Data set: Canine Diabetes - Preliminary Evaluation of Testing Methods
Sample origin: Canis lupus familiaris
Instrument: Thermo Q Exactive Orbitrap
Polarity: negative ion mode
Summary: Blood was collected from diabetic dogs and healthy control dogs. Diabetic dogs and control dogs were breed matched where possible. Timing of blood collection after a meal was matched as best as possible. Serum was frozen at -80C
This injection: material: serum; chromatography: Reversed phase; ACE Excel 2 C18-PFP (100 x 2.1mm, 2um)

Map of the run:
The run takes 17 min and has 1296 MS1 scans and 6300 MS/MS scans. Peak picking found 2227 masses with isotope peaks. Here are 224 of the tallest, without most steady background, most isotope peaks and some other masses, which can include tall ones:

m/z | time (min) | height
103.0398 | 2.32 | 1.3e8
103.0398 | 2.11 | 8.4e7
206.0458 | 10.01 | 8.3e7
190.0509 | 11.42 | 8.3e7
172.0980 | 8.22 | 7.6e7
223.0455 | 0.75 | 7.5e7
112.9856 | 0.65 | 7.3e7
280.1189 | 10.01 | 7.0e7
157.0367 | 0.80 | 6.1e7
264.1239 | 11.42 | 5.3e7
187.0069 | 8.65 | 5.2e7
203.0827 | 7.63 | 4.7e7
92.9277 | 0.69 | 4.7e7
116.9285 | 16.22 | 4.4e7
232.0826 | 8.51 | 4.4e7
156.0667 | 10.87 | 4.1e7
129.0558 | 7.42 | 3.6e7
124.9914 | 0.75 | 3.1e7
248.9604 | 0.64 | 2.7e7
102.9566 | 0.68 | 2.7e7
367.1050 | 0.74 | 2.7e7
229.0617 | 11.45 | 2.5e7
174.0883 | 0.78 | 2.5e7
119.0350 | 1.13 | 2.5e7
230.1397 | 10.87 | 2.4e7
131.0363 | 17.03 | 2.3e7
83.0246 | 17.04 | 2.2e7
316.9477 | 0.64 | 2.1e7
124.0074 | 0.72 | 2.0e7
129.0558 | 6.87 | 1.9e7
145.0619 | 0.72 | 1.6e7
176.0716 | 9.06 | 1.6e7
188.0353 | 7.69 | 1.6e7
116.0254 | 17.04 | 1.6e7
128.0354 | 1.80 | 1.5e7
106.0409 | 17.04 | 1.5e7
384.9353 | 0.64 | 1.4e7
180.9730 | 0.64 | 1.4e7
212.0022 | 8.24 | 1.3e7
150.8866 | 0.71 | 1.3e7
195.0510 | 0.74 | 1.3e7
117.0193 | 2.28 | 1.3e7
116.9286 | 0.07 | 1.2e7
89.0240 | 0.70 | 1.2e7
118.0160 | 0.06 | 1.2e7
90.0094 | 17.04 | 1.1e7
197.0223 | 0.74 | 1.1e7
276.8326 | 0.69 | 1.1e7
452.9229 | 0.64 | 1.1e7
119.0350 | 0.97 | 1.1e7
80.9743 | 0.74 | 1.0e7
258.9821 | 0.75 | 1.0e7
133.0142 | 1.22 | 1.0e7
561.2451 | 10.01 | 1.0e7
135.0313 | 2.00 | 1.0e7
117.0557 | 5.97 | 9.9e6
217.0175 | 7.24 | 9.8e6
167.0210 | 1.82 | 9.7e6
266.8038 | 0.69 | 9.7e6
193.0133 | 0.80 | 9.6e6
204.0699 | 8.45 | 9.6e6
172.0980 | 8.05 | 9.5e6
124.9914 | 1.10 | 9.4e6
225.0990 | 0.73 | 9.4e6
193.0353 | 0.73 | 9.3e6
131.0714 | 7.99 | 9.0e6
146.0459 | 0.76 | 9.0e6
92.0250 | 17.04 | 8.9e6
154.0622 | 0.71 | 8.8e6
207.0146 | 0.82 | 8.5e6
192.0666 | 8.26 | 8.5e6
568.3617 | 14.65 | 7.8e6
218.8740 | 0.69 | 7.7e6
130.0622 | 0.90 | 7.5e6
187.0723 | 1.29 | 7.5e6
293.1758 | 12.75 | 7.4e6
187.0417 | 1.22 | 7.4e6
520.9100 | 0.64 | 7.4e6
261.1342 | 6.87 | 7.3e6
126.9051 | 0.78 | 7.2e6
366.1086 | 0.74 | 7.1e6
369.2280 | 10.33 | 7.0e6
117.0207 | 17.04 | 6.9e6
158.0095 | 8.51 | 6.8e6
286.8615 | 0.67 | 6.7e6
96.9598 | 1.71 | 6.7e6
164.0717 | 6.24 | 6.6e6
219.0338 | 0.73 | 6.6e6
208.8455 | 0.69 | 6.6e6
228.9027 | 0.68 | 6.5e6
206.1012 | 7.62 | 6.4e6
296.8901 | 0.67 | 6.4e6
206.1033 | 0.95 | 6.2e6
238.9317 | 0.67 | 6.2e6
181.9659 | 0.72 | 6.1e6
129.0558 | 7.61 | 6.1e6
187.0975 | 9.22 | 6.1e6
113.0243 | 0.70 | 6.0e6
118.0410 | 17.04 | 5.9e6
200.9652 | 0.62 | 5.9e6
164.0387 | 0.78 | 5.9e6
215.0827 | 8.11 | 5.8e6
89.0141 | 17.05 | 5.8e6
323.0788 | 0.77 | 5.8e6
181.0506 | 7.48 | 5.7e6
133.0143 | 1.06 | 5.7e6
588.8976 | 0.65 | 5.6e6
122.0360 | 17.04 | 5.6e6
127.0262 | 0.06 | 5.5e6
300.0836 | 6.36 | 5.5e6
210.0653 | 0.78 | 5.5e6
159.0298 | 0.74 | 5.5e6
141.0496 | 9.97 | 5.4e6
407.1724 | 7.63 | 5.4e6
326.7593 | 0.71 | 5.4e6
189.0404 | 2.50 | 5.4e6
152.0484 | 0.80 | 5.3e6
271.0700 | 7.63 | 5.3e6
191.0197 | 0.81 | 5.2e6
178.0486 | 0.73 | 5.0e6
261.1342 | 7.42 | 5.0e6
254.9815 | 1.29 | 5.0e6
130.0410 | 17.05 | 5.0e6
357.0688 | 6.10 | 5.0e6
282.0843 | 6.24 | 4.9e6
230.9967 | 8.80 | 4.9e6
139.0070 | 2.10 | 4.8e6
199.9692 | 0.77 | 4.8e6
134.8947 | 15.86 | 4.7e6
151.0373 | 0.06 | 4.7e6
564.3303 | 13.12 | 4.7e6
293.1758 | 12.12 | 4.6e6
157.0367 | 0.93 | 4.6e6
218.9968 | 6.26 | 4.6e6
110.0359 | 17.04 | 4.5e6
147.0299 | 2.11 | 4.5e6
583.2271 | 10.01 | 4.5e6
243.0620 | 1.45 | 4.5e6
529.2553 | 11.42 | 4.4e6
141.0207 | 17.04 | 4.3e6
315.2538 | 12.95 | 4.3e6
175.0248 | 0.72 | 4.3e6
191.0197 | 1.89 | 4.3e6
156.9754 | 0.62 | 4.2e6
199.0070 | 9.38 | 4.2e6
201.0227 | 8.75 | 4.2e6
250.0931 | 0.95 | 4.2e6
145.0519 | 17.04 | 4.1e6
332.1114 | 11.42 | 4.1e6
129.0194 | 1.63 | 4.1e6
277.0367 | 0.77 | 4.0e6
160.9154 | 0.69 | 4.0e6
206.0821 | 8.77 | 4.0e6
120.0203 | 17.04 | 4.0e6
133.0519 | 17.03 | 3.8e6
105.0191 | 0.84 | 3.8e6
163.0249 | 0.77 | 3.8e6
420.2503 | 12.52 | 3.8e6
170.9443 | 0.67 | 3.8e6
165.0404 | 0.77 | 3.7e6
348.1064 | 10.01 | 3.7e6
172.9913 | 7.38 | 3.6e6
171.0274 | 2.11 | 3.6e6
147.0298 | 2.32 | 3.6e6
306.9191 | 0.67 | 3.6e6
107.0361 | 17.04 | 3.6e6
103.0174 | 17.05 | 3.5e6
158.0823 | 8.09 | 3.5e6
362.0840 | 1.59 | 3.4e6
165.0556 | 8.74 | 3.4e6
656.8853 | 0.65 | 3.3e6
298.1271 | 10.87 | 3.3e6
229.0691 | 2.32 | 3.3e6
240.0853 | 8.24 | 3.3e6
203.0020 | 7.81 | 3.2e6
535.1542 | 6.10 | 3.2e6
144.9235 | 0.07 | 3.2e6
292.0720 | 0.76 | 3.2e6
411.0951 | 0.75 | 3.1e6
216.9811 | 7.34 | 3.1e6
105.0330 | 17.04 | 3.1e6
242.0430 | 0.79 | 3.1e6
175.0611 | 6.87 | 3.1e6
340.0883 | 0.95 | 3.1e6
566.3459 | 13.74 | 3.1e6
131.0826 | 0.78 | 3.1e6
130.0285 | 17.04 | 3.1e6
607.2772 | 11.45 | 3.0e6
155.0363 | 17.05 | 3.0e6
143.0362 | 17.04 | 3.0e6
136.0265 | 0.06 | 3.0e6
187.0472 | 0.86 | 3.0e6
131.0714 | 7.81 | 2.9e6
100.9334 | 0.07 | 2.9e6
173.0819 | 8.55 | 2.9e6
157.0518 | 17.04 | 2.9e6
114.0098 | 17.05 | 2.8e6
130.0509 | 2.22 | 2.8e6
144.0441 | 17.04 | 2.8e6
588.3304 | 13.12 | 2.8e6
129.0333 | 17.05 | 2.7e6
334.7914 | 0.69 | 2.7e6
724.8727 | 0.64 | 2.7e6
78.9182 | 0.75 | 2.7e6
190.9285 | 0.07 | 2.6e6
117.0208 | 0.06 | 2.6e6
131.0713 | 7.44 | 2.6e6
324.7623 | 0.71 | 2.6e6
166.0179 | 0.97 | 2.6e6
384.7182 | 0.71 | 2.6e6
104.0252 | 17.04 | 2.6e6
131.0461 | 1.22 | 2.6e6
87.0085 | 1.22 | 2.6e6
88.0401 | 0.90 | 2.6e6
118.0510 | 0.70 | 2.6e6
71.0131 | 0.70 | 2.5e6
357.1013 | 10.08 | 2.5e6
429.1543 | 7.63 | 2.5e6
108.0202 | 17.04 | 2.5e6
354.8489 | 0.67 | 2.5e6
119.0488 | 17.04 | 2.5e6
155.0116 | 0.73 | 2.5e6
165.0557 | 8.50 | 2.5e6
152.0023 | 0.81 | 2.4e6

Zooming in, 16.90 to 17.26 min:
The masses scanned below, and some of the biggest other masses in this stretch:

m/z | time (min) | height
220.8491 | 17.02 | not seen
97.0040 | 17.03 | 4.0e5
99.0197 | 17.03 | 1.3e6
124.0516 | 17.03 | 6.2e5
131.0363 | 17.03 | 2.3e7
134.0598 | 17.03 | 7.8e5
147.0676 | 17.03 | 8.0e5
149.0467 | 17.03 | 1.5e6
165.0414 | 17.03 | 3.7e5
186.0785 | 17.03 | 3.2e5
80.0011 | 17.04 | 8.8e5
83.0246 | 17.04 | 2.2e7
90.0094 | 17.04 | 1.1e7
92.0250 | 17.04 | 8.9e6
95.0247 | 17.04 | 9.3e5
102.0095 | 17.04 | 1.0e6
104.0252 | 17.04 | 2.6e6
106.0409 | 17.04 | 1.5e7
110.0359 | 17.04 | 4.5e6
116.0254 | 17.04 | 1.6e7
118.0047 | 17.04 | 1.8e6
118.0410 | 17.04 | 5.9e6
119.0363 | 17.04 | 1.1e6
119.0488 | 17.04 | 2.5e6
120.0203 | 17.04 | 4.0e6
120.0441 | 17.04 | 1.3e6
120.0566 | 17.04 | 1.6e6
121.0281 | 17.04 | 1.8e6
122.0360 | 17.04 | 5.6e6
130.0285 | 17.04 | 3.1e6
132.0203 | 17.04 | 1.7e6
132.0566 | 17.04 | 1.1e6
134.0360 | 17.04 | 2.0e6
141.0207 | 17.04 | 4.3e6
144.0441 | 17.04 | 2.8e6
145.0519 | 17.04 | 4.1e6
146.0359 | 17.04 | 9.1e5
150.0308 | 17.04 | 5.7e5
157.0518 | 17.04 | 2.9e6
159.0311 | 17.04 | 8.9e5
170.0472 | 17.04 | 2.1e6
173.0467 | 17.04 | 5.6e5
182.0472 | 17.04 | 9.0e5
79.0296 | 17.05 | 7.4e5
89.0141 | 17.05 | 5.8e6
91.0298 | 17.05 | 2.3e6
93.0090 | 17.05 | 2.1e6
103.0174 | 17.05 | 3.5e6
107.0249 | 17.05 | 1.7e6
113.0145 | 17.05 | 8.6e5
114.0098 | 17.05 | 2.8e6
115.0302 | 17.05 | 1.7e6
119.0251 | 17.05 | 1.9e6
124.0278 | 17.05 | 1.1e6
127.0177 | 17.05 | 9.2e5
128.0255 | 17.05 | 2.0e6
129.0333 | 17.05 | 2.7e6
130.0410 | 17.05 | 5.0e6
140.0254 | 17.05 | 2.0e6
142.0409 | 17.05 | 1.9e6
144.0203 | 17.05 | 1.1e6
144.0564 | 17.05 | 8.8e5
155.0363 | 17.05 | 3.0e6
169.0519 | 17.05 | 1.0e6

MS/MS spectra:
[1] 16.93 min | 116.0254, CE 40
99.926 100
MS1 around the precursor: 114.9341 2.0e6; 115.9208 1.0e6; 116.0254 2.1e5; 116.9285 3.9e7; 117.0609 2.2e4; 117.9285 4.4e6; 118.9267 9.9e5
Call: Ion formula C6H2N3-; adduct and structure open. A better scan would help confirm this. Much of the strong signal is not assigned to this ion. The spectrum may be mixed.

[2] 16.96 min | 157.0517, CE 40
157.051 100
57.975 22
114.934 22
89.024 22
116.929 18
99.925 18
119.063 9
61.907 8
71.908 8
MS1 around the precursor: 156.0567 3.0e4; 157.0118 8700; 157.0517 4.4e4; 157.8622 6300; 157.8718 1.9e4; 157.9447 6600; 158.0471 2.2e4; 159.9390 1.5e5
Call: Ion formula C8H5N4-; adduct and structure open. A better scan would help confirm this. Much of the strong signal is not assigned to this ion.

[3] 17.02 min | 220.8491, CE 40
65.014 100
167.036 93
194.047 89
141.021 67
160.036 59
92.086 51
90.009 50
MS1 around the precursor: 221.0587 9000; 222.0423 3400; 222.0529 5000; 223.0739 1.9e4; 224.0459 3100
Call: Reads as inorganic or metal-containing ion. A better scan would help confirm this. (p = 0.78)

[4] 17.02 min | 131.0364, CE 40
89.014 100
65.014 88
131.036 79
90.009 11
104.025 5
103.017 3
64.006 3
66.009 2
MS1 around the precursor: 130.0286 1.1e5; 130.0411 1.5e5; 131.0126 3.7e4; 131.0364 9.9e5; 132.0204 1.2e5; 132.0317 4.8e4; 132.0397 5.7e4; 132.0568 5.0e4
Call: Ion formula C6H3N4-; adduct and structure open. (p = 1.00).
Peak assignments:
65.014: C3HN2- (loss of C3H2N2)
90.009: C4N3- (loss of C2H3N)
131.036: C6H3N4- precursor

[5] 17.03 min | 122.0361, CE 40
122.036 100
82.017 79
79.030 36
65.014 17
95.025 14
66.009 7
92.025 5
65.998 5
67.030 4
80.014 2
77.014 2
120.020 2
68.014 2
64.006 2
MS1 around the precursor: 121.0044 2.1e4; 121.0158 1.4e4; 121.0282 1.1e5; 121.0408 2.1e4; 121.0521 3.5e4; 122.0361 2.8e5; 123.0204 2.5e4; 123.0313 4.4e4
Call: Ion formula C5H4N3O-; adduct and structure open. (p = 1.00).
Peak assignments:
65.014: C3HN2- (loss of C2H3NO)
65.998: C3NO- (loss of C2H4N2)
67.030: C3H3N2- (loss of C2HNO)
79.030: C4H3N2- (loss of HNCO)
82.017: C3H2N2O-•
92.025: C4H2N3- (loss of CH2O)
95.025: C4H3N2O- (loss of HCN)
122.036: C5H4N3O- precursor

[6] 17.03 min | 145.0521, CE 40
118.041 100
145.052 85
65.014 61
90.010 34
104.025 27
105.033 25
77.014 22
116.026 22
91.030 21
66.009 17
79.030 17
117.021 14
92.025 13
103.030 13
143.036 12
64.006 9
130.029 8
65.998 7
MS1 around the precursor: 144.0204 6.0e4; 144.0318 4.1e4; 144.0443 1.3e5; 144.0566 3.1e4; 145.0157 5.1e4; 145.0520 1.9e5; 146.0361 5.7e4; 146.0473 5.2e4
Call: Likely formula C7H6N4 ([M-H]-, ion C7H5N4-). (p = 0.97).
Peak assignments:
65.014: C3HN2- (loss of C4H4N2)
77.014: C4HN2- (loss of C3H4N2)
79.030: C4H3N2- (loss of C3H2N2)
90.010: C4N3- (loss of C3H5N)
91.030: C5H3N2- (loss of C2H2N2)
92.025: C4H2N3- (loss of C3H3N)
105.033: C5H3N3-•
118.041: C6H4N3- (loss of HCN)
145.052: C7H5N4- precursor
Candidates for C7H6N4 [M-H]-, with the chance of each:
2-amino-5-methyl-1H-pyrrole-3,4-dicarbonitrile, Cc1[nH]c(N)c(C#N)c1C#N 37%
not listed 63%

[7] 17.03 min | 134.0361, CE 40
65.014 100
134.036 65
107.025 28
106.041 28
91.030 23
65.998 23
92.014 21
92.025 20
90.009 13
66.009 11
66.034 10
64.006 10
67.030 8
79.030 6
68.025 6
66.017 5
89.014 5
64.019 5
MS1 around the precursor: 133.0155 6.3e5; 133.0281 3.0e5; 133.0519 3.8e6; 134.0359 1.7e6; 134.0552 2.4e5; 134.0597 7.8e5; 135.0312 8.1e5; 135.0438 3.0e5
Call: Likely formula C6H5N3O ([M-H]-, ion C6H4N3O-). (p = 0.99).
Peak assignments:
64.006: C3N2-•
64.019: C4H2N- (loss of C2H2N2O)
65.014: C3HN2- (loss of C3H3NO)
65.998: C3NO- (loss of C3H4N2)
66.034: C4H4N- (loss of C2N2O)
67.030: C3H3N2- (loss of C3HNO)
79.030: C4H3N2- (loss of C2HNO)
90.009: C4N3- (loss of C2H4O)
91.030: C5H3N2- (loss of HNCO)
92.025: C4H2N3- (loss of C2H2O)
106.041: C5H4N3- (loss of CO)
107.025: C5H3N2O- (loss of HCN)
134.036: C6H4N3O- precursor
Candidates for C6H5N3O [M-H]-, with the chance of each:
1H-pyrrolo[2,3-b][1,4]oxazin-6-imine, N=c1cc2[nH]ccoc-2n1 8%
[1,2,4]triazolo[1,5-a]pyridin-7-ol, O=c1ccn2[nH]cnc2c1 5%
4H-pyrazolo[1,5-a]pyrimidin-5-one, Oc1ccn2nccc2n1 4%
not listed 83%

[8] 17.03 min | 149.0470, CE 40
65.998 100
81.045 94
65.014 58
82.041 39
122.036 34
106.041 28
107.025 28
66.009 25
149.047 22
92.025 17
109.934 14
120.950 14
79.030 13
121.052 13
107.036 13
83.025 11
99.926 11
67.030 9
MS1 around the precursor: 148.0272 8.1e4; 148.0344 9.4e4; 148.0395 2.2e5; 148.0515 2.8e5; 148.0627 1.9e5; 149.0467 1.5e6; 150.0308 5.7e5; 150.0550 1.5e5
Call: Likely formula C6H6N4O ([M-H]-, ion C6H5N4O-). (p = 0.97).
Peak assignments:
65.014: C3HN2- (loss of C3H4N2O)
65.998: C3NO- (loss of C3H5N3)
67.030: C3H3N2- (loss of C3H2N2O)
79.030: C4H3N2- (loss of C2H2N2O)
81.045: C4H5N2- (loss of C2N2O)
82.041: C3H4N3- (loss of C3HNO)
83.025: C3H3N2O- (loss of C3H2N2)
92.025: C4H2N3- (loss of C2H3NO)
106.041: C5H4N3- (loss of HNCO)
107.025: C5H3N2O- (loss of CH2N2)
107.036: C4H3N4- (loss of C2H2O)
121.052: C5H5N4- (loss of CO)
122.036: C5H4N3O- (loss of HCN)
149.047: C6H5N4O- precursor

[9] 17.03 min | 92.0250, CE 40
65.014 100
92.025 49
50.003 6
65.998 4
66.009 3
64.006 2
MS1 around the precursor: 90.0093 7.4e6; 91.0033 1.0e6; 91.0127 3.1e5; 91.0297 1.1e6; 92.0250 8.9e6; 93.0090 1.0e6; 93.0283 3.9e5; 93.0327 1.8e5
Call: Likely formula C4H3N3 ([M-H]-, ion C4H2N3-). (p = 0.97).
Peak assignments:
50.003: C3N- (loss of CH2N2)
65.014: C3HN2- (loss of HCN)
92.025: C4H2N3- precursor

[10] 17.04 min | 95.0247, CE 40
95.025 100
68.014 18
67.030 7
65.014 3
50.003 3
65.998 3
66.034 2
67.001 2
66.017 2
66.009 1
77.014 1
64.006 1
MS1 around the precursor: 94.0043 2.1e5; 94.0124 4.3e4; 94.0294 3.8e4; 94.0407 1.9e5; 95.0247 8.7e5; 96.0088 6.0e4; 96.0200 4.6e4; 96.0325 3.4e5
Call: Appears at about the same time as scan 5, whose fragments include this mass, so it may be a piece broken off in the ion source. Going by this scan only: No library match. No confident formula. Neutral losses: HCN to 68.014, CO to 67.030, CH2O to 65.014, CH3NO to 50.003.

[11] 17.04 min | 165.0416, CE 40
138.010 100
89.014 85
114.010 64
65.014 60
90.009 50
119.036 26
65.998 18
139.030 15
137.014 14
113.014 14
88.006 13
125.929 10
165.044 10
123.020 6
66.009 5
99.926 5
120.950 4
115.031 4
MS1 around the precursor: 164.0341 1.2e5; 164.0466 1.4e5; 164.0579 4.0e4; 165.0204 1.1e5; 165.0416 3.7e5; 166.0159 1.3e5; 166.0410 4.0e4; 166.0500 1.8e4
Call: Tentative composition C6H5N4O2-. (p = 0.60).
Peak assignments:
65.014: C3HN2-
65.998: C3NO- (loss of C3H5N3O)
90.009: C4N3- (loss of C2H5NO2)
119.036: C5H3N4- (loss of CH2O2)
123.020: C5H3N2O2- (loss of CH2N2)
165.044: C6H5N4O2- precursor

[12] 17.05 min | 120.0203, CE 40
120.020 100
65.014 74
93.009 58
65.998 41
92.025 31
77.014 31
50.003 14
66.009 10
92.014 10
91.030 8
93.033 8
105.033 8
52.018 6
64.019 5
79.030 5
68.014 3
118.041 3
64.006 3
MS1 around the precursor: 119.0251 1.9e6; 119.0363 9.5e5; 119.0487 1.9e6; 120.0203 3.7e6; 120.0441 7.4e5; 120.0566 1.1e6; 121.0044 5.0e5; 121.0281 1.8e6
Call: Likely formula C5H3N3O ([M-H]-, ion C5H2N3O-). (p = 1.00).
Peak assignments:
50.003: C3N- (loss of C2H2N2O)
52.018: C3H2N- (loss of C2N2O)
64.019: C4H2N- (loss of CN2O)
65.014: C3HN2- (loss of C2HNO)
65.998: C3NO- (loss of C2H2N2)
77.014: C4HN2- (loss of HNCO)
92.025: C4H2N3- (loss of CO)
93.009: C4HN2O- (loss of HCN)
120.020: C5H2N3O- precursor

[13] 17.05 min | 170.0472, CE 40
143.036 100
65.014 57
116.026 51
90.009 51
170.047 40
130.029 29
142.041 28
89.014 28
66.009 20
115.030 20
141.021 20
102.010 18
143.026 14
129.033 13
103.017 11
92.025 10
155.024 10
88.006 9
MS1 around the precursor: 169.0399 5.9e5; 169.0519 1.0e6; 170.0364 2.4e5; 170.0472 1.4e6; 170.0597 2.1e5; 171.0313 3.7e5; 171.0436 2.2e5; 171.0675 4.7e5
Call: Likely formula C8H5N5 ([M-H]-, ion C8H4N5-). (p = 0.98).
Peak assignments:
65.014: C3HN2-
90.009: C4N3- (loss of C4H4N2)
92.025: C4H2N3- (loss of C4H2N2)
170.047: C8H4N5- precursor

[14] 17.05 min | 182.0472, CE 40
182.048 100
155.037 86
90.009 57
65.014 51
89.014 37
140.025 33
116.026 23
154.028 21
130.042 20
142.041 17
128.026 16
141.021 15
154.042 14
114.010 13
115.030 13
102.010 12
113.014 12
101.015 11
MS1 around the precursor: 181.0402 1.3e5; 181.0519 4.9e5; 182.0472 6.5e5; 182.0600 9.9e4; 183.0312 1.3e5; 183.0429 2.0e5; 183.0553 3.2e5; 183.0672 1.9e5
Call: Likely formula C9H5N5 ([M-H]-, ion C9H4N5-). (p = 0.98).
Peak assignments:
65.014: C3HN2-
90.009: C4N3- (loss of C5H4N2)
182.048: C9H4N5- precursor

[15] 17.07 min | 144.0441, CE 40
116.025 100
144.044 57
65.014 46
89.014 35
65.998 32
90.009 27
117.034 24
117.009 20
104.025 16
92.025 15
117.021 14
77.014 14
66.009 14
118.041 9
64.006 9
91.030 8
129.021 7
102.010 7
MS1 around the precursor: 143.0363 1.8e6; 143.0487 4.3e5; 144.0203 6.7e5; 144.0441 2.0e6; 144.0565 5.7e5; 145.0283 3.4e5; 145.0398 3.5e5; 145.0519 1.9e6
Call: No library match. No confident formula. Neutral losses: HCN to 117.034, C6H6 to 65.998.

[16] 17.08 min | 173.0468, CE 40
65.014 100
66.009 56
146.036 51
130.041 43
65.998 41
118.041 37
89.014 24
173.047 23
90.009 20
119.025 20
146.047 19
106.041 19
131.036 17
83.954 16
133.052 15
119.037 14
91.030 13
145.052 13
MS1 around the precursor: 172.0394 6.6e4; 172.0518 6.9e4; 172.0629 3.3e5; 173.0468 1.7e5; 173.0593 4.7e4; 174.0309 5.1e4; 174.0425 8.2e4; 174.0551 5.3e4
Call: Likely formula C8H6N4O ([M-H]-, ion C8H5N4O-). (p = 0.95).
Peak assignments:
65.014: C3HN2-
65.998: C3NO-
90.009: C4N3- (loss of C4H5NO)
91.030: C5H3N2- (loss of C3H2N2O)
106.041: C5H4N3- (loss of C3HNO)
118.041: C6H4N3- (loss of C2HNO)
119.037: C5H3N4- (loss of C3H2O)
130.041: C7H4N3- (loss of HNCO)
145.052: C7H5N4- (loss of CO)
146.036: C7H4N3O- (loss of HCN)
173.047: C8H5N4O- precursor

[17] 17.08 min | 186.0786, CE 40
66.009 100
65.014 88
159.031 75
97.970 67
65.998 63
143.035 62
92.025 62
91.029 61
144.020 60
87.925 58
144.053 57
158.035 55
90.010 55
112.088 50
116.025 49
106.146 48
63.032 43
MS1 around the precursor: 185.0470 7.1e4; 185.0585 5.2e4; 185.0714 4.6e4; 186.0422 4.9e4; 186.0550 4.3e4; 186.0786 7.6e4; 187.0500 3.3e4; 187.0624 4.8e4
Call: Likely formula C9H9N5 ([M-H]-, ion C9H8N5-). Much of the strong signal is not assigned to this ion. The spectrum may be mixed.

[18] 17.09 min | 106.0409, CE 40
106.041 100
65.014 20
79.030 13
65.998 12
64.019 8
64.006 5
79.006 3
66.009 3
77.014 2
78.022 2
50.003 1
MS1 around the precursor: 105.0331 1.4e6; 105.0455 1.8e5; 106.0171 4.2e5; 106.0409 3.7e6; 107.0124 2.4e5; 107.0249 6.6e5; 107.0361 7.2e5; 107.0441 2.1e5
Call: Likely formula C5H5N3 ([M-H]-, ion C5H4N3-). (p = 0.97).
Peak assignments:
64.006: C3N2-•
64.019: C4H2N- (loss of CH2N2)
65.014: C3HN2- (loss of C2H3N)
77.014: C4HN2- (loss of CH3N)
78.022: C4H2N2-•
79.030: C4H3N2- (loss of HCN)
106.041: C5H4N3- precursor

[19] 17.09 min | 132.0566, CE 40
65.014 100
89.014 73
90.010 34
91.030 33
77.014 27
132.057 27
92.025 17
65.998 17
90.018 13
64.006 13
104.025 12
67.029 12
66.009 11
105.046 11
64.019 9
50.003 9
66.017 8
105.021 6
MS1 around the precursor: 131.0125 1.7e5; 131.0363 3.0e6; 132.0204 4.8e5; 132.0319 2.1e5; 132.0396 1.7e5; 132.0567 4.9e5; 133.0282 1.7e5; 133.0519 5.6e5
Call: Likely formula C7H7N3 ([M-H]-, ion C7H6N3-). (p = 0.97).
Peak assignments:
50.003: C3N- (loss of C4H6N2)
64.006: C3N2-•
64.019: C4H2N- (loss of C3H4N2)
65.014: C3HN2- (loss of C4H5N)
67.029: C3H3N2- (loss of C4H3N)
77.014: C4HN2- (loss of C3H5N)
90.010: C4N3- (loss of C3H6)
91.030: C5H3N2- (loss of C2H3N)
92.025: C4H2N3- (loss of C3H4)
105.046: C6H5N2- (loss of HCN)
132.057: C7H6N3- precursor

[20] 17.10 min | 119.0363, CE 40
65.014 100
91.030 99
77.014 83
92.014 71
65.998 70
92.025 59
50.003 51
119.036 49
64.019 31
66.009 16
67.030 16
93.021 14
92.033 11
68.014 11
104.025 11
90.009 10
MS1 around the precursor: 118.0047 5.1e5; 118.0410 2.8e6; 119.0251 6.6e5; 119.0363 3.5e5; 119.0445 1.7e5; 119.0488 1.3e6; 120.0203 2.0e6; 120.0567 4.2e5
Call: Ion formula C5H3N4-; adduct and structure open. (p = 1.00).
Peak assignments:
50.003: C3N- (loss of C2H3N3)
64.019: C4H2N- (loss of CHN3)
65.014: C3HN2- (loss of C2H2N2)
77.014: C4HN2- (loss of CH2N2)
90.009: C4N3- (loss of CH3N)
92.025: C4H2N3- (loss of HCN)
119.036: C5H3N4- precursor

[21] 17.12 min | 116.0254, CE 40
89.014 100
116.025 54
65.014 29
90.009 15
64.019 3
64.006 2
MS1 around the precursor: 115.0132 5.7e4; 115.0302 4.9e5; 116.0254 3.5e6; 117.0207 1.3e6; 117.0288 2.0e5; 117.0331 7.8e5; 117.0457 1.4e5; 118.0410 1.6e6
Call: Comes out with scan 7, and together they fit one molecule, C6H5N3O, as [M-H]- there and [M-H-H2O]- here. The ion is then C6H2N3-.
Peak assignments:
90.009: C4N3- (loss of C2H2)
116.025: C6H2N3- precursor
Candidates for C6H3N3 [M-H]-, with the chance of each:
prop-1-ene-1,1,3-tricarbonitrile, N#CCC=C(C#N)C#N 12%
1H-pyrrole-3,4-dicarbonitrile, N#Cc1c[nH]cc1C#N 3%
1H-pyrrole-2,3-dicarbonitrile, N#Cc1cc[nH]c1C#N 3%
not listed 82%

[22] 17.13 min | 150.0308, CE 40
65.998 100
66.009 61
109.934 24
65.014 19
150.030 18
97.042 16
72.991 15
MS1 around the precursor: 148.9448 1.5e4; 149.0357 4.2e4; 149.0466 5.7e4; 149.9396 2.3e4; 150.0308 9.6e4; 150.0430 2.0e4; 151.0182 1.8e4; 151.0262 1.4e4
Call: Ion formula C6H4N3O2-; adduct and structure open. (p = 0.99).
Peak assignments:
65.014: C3HN2- (loss of C3H3NO2)
65.998: C3NO- (loss of C3H4N2O)
150.030: C6H4N3O2- precursor

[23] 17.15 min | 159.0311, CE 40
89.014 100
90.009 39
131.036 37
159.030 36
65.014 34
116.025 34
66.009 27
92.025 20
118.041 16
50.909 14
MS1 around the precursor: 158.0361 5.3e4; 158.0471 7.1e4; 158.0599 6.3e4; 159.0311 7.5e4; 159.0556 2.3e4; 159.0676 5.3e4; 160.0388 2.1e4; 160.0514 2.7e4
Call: Ion formula C7H3N4O-; adduct and structure open. (p = 0.98).
Peak assignments:
65.014: C3HN2- (loss of C4H2N2O)
90.009: C4N3- (loss of C3H3NO)
92.025: C4H2N3- (loss of C3HNO)
159.030: C7H3N4O- precursor

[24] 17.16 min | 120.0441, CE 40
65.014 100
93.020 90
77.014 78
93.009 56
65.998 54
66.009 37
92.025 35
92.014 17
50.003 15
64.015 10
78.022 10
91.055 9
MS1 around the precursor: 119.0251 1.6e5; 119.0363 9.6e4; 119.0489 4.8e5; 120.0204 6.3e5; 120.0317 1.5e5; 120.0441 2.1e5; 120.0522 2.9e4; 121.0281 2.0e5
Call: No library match. No confident formula. The spectrum may be mixed.

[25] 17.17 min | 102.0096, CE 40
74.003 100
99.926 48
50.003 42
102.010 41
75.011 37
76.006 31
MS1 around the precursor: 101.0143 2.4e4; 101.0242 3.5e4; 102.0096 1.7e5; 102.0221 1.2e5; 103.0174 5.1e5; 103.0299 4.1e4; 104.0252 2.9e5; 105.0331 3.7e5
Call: Comes out with scan 14, which has this ion among its fragments, so it may be a piece broken off in the ion source. Going by this scan only: Tentative composition C5N3-. Another ion of the same compound would help confirm this.

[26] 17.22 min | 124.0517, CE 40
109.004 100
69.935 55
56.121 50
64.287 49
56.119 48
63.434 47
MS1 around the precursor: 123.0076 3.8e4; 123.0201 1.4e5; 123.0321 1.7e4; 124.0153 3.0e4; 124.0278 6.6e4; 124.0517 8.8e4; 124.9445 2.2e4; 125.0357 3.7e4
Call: Ion formula C5H6N3O-; adduct and structure open. A better scan would help confirm this. Much of the strong signal is not assigned to this ion. The spectrum may be mixed.

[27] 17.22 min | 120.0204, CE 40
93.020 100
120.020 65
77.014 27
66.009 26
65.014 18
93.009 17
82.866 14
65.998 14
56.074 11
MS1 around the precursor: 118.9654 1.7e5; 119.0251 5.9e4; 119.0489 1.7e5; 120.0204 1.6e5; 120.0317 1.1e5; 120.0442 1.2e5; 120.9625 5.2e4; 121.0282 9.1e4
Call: Ion formula C5H2N3O-; adduct and structure open. A better scan would help confirm this. The spectrum may be mixed.

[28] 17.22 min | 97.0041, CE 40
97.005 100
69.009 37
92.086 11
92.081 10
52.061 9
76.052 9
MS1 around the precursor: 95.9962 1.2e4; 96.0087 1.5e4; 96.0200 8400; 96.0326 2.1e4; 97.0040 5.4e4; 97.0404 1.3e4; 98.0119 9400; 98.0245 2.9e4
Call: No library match. No confident formula. Neutral losses: CO to 69.009.

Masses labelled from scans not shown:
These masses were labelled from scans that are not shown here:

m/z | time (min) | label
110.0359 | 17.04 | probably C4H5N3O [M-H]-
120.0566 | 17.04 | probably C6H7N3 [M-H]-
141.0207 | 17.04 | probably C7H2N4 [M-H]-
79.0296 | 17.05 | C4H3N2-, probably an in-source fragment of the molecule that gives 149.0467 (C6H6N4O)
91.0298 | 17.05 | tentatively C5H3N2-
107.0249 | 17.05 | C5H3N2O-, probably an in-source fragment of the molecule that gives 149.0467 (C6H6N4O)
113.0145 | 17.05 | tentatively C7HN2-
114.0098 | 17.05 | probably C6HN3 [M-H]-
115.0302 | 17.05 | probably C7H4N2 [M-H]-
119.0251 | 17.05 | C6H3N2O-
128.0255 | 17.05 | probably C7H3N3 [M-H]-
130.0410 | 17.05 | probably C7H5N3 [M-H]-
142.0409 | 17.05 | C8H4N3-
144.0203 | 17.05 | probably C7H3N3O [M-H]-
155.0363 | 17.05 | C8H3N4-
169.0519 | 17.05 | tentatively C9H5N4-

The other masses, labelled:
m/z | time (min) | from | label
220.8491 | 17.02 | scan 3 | probably an inorganic or metal-containing ion (not in the survey scan, so doubtful)
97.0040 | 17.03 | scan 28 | not assigned
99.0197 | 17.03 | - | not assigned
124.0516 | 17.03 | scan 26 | probably C5H6N3O- (the spectrum may be mixed)
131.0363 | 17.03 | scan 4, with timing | probably [M-H-H2O]- of the molecule that gives 149.0467 (C6H6N4O)
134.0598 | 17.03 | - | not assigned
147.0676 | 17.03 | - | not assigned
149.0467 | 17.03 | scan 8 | probably C6H6N4O [M-H]-
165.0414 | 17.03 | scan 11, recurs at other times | tentatively C6H5N4O2- (perhaps background, or a peak's tail)
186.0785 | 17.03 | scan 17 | probably C9H9N5 [M-H]- (the spectrum may be mixed)
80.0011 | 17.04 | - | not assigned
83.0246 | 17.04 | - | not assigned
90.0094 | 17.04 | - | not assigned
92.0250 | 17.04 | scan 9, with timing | probably [M-H-H2O]- of the molecule that gives 110.0359 (C4H5N3O)
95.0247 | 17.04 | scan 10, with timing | probably an in-source fragment of the molecule that gives 122.0360 (C5H4N3O-)
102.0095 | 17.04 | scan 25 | tentatively C5N3-
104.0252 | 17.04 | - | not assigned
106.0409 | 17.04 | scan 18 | probably C5H5N3 [M-H]-
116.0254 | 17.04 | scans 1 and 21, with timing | probably [M-H-H2O]- of the molecule that gives 134.0360 (C6H5N3O)
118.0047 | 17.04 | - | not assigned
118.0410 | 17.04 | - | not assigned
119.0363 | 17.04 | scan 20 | C5H3N4-
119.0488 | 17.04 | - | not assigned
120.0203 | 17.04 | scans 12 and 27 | probably C5H3N3O [M-H]-
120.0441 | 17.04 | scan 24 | not assigned
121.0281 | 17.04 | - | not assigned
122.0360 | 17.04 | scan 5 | C5H4N3O-
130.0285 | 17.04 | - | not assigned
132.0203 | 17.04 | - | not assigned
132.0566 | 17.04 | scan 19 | probably C7H7N3 [M-H]-
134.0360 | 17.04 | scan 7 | probably C6H5N3O [M-H]-
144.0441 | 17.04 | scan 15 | not assigned
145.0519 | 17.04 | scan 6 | probably C7H6N4 [M-H]-
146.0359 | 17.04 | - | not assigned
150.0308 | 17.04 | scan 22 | C6H4N3O2-
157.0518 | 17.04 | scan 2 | probably C8H5N4- (the spectrum may be mixed)
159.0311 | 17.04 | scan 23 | C7H3N4O-
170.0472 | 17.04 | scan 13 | probably C8H5N5 [M-H]-
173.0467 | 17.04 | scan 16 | probably C8H6N4O [M-H]-
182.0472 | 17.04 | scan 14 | probably C9H5N5 [M-H]-
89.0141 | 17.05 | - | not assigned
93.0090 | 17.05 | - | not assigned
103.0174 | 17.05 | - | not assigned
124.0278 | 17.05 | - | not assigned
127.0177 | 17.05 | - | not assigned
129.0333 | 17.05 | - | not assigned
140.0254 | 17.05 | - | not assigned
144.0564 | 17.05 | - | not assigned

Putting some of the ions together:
- At 17.03 min, 4 masses probably come from one molecule, C6H6N4O: 149.0467 [M-H]-, 131.0363 [M-H-H2O]-, 79.0296 fragment and 107.0249 fragment.
- At 17.04 min, 2 masses probably come from one molecule, C6H5N3O: 134.0360 [M-H]- and 116.0254 [M-H-H2O]-.
- At 17.04 min, 2 masses probably come from one molecule, C4H5N3O: 110.0359 [M-H]- and 92.0250 [M-H-H2O]-.